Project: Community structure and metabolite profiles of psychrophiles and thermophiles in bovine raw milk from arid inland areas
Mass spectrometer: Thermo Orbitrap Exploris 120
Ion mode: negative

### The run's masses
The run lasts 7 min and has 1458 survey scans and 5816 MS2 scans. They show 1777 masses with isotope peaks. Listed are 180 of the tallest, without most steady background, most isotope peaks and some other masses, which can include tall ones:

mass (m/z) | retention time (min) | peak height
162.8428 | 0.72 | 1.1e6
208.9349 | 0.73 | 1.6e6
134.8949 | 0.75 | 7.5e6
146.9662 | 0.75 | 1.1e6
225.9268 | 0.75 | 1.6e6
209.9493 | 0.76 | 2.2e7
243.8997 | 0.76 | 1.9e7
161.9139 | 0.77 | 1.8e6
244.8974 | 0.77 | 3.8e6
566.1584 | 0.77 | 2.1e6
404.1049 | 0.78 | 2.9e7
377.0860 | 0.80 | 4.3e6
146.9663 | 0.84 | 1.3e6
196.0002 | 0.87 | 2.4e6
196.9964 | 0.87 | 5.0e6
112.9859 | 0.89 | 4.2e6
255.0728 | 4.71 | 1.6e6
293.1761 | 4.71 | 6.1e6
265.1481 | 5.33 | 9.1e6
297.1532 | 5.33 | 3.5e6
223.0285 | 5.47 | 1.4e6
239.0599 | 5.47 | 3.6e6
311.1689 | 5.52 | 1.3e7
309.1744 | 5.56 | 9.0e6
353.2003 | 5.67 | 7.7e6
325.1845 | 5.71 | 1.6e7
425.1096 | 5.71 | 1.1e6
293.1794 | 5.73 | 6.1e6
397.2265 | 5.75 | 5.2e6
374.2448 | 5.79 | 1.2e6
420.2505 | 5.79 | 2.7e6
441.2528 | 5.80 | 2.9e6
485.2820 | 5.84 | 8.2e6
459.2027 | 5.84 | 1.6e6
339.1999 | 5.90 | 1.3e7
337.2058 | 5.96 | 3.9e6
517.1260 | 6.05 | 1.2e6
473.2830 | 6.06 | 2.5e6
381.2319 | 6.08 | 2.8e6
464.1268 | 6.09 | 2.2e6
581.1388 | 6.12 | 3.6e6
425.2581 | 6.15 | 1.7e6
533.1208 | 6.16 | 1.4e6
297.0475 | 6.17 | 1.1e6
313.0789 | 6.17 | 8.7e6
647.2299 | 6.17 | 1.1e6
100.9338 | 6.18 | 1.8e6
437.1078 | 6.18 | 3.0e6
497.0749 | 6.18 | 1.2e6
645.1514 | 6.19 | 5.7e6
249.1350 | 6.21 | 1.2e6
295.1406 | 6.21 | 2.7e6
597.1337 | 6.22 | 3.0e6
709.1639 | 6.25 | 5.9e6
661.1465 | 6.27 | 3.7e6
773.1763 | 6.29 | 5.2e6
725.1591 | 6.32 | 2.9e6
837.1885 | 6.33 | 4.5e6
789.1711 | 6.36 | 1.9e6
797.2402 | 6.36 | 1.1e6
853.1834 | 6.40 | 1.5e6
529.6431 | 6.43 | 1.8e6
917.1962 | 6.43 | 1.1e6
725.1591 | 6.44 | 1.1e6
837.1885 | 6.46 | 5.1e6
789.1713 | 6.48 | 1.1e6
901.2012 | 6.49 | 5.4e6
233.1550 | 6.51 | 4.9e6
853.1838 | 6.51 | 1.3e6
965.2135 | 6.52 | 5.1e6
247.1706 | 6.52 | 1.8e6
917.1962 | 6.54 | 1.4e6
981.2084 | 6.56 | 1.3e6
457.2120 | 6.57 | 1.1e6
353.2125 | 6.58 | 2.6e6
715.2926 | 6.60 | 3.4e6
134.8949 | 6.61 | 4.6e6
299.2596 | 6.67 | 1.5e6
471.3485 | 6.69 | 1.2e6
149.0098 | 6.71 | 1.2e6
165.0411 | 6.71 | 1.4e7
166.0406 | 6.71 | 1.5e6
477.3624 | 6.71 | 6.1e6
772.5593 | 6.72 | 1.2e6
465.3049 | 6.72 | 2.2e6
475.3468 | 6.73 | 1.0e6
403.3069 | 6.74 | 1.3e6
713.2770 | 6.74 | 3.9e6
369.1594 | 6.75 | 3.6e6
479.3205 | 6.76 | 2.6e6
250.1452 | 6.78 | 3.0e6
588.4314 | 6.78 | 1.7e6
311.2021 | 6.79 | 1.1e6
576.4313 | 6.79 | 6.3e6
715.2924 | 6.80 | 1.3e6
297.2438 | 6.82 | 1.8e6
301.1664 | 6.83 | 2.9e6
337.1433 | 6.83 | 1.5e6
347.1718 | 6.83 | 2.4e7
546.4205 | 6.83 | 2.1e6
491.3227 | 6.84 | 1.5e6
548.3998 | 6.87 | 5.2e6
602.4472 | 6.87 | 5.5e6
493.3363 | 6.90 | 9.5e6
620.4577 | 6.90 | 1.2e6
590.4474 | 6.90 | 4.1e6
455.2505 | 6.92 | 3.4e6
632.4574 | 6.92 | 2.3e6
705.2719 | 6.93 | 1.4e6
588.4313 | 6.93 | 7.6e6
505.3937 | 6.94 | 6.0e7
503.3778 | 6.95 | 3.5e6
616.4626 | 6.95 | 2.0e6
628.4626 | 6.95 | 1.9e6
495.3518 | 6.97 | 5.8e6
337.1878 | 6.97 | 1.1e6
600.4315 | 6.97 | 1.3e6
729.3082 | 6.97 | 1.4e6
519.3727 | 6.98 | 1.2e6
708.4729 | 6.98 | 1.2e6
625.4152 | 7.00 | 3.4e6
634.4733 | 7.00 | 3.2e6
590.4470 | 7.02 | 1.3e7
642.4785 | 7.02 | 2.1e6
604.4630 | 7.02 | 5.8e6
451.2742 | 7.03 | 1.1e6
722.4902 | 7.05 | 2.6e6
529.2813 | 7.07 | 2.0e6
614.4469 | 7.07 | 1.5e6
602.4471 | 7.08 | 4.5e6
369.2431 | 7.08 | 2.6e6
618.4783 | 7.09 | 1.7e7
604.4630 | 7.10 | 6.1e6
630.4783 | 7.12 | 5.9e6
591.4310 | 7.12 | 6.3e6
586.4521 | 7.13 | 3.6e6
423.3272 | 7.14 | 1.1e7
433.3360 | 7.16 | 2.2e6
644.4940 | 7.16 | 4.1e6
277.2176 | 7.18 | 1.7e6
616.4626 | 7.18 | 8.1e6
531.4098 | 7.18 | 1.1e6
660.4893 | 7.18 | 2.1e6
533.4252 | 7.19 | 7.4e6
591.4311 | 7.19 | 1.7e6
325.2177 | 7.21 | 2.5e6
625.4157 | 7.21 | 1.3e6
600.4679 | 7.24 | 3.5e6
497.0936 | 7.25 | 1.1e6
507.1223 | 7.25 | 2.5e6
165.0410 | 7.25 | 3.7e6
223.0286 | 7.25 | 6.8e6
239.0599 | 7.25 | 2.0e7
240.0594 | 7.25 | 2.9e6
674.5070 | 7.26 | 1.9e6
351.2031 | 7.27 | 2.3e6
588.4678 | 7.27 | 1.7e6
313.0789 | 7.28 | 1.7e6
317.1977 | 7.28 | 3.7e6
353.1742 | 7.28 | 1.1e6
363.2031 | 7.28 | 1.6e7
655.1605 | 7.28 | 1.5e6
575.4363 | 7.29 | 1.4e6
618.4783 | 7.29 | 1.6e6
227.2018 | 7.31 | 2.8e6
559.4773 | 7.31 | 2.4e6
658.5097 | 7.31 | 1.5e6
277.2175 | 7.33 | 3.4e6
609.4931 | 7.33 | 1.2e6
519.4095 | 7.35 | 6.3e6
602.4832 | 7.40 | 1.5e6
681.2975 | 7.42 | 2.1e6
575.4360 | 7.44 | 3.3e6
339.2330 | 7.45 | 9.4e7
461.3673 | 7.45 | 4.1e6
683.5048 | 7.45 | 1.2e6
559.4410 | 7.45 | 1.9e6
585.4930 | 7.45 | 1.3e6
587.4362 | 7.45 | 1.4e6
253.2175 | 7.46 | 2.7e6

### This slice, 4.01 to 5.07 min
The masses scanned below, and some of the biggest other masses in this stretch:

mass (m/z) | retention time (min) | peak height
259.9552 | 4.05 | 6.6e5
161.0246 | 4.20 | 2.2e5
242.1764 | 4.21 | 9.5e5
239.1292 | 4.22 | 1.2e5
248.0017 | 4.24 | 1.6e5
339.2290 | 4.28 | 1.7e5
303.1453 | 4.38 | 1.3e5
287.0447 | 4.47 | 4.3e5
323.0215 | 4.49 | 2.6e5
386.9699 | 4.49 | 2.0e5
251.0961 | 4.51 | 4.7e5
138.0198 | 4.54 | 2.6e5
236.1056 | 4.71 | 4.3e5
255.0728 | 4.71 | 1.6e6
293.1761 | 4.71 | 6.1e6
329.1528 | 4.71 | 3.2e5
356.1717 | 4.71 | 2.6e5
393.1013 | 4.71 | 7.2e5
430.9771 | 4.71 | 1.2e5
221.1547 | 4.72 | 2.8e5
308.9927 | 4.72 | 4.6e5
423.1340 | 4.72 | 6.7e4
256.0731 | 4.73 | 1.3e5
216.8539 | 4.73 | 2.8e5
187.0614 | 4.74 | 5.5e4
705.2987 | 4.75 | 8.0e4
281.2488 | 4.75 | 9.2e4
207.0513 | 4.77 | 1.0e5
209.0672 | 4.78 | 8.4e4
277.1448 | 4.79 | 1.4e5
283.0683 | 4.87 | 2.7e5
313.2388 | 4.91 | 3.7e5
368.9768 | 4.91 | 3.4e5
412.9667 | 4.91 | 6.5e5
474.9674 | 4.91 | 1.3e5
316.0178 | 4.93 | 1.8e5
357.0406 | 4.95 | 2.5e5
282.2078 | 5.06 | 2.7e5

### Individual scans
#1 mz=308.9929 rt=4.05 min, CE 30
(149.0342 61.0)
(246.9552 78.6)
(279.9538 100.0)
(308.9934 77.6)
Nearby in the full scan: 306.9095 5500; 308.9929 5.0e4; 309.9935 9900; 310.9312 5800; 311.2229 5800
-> Likely inorganic or metal-containing ion. This scan alone may not settle the call.

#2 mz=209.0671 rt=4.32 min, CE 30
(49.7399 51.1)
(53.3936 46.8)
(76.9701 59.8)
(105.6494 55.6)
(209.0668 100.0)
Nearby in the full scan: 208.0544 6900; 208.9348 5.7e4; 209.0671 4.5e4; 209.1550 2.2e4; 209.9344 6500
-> Ion formula probably C7H13O7-. This scan alone may not settle the call. Some main peaks are unassigned, so the spectrum may be mixed. The spectrum may be mixed.

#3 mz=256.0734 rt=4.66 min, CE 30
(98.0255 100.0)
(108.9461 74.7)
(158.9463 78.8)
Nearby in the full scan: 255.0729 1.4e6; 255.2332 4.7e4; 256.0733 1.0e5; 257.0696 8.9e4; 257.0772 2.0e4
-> Ion formula probably C13H10N3O3-.

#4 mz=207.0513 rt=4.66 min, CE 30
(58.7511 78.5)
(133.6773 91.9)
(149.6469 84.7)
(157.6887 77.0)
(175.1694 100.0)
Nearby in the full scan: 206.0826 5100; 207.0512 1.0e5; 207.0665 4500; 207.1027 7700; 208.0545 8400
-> Ion formula C7H11O7-; adduct and structure open. This scan alone may not settle the call. Some main peaks are unassigned, so the spectrum may be mixed.

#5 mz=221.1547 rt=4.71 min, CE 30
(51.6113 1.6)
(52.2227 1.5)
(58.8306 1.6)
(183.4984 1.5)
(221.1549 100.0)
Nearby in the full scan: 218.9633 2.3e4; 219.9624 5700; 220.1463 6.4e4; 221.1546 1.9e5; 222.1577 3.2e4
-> Ion formula C14H21O2-; adduct and structure open. Possibly formed in the source.

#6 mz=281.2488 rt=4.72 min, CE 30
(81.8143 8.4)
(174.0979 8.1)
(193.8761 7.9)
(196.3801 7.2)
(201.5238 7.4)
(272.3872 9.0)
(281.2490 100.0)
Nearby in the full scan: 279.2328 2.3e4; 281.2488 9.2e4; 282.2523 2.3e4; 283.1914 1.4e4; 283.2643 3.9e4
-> Ion formula probably C18H33O2-. This scan alone may not settle the call.

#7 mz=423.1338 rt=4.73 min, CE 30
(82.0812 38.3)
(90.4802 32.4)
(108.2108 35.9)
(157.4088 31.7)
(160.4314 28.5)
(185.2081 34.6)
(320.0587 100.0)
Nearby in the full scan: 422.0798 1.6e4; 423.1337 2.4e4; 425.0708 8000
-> Likely Nisoldipine, COC(=O)C1=C(C)NC(C)=C(C(=O)OCC(C)C)C1c1ccccc1[N+](=O)[O-] (C20H24N2O6, [M+Cl]-). Some main peaks are unassigned, so the spectrum may be mixed.

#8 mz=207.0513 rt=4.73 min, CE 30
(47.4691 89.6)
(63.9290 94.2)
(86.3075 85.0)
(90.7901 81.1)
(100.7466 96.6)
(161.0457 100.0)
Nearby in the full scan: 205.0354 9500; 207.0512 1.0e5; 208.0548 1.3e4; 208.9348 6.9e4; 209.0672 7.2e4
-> Ion formula C7H11O7-; adduct and structure open. This scan alone may not settle the call. Some main peaks are unassigned, so the spectrum may be mixed.

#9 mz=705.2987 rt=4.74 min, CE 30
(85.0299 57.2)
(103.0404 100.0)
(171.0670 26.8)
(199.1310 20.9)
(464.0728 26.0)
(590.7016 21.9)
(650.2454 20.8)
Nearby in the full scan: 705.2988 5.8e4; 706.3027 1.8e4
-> Not annotated.

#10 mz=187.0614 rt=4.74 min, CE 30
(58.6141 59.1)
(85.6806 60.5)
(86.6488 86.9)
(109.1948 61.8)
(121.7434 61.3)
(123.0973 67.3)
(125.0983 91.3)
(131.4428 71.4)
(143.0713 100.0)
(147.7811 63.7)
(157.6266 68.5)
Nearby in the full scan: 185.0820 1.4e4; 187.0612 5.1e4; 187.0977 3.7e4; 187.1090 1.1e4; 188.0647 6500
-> Ion C8H11O5-, likely [M-H]- of C8H12O5; structure open. Some main peaks are unassigned, so the spectrum may be mixed.

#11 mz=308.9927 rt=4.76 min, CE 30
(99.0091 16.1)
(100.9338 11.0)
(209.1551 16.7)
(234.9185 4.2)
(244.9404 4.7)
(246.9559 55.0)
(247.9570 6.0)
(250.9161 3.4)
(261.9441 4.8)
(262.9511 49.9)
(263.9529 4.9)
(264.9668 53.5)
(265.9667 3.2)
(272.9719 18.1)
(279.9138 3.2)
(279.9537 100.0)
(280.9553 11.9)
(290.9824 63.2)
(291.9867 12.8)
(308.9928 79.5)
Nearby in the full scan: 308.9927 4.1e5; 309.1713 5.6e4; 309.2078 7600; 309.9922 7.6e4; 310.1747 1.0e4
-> Likely inorganic or metal-containing ion.

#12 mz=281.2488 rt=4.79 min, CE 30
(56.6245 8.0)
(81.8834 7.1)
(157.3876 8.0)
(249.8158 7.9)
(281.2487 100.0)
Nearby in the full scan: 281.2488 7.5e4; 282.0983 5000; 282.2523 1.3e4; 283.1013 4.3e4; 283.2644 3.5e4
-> Ion formula C18H33O2-; adduct and structure open. This scan alone may not settle the call.

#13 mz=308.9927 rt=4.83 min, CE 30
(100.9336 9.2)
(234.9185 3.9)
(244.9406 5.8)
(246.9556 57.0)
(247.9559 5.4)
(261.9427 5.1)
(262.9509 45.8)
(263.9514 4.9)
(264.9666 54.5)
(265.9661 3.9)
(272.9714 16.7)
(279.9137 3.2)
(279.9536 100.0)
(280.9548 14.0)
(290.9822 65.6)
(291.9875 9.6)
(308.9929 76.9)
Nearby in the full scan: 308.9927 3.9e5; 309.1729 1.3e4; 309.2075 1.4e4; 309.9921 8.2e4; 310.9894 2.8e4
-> Likely inorganic or metal-containing ion.

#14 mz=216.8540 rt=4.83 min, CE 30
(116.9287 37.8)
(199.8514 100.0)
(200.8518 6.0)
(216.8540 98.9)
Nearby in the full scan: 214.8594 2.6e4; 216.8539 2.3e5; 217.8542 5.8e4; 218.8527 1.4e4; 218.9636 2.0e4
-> Likely inorganic or metal-containing ion.

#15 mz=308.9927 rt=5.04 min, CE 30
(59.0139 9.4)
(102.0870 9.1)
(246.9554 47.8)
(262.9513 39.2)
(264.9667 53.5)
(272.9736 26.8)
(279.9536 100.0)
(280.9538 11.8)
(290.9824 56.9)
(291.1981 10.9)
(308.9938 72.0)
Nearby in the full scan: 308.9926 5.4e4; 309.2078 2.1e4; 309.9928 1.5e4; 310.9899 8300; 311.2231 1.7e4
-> Likely inorganic or metal-containing ion.

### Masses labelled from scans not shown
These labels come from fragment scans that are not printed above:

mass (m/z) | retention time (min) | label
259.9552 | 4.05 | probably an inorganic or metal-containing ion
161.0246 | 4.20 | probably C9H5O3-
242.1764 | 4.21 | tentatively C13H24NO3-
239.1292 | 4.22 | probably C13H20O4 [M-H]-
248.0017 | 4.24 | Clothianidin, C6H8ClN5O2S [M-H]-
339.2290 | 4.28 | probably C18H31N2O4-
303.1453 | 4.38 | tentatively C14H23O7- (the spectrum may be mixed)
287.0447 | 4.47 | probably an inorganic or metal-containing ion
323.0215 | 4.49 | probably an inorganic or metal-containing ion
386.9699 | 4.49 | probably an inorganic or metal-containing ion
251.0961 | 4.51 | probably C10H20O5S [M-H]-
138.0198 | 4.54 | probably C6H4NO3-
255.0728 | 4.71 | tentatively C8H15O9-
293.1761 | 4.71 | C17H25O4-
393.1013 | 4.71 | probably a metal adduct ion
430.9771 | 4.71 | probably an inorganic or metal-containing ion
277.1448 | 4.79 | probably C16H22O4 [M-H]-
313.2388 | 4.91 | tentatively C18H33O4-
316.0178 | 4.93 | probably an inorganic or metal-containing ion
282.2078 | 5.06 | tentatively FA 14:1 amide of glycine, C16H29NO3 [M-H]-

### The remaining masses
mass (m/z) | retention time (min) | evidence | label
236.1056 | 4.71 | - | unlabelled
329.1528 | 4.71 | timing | probably [M+Cl]- of the molecule that gives 293.1761 (C17H26O4)
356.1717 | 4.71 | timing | probably [M+NO3]- of the molecule that gives 293.1761 (C17H26O4)
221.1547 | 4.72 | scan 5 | probably C14H21O2-
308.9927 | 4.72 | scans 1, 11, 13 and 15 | probably an inorganic or metal-containing ion
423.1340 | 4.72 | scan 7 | likely Nisoldipine, C20H24N2O6 [M+Cl]- (the spectrum may be mixed)
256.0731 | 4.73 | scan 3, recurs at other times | tentatively C13H10N3O3- (perhaps background, or a peak's tail)
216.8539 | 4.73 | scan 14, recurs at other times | probably an inorganic or metal-containing ion (perhaps background, or a peak's tail)
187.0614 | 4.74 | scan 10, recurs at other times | probably C8H12O5 [M-H]- (the spectrum may be mixed) (perhaps background, or a peak's tail)
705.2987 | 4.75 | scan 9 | unlabelled
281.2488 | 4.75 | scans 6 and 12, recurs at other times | tentatively C18H33O2- (perhaps background, or a peak's tail)
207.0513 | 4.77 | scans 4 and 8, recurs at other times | probably C7H11O7- (the spectrum may be mixed) (perhaps background, or a peak's tail)
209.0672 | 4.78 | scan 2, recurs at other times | tentatively C7H13O7- (the spectrum may be mixed) (perhaps background, or a peak's tail)
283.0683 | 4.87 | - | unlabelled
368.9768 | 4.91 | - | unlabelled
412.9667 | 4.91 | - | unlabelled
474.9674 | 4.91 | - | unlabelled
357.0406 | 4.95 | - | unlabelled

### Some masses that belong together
- At 4.71 min, 3 masses probably come from one molecule, C17H26O4: 293.1761 [M-H]-, 329.1528 [M+Cl]- and 356.1717 [M+NO3]-.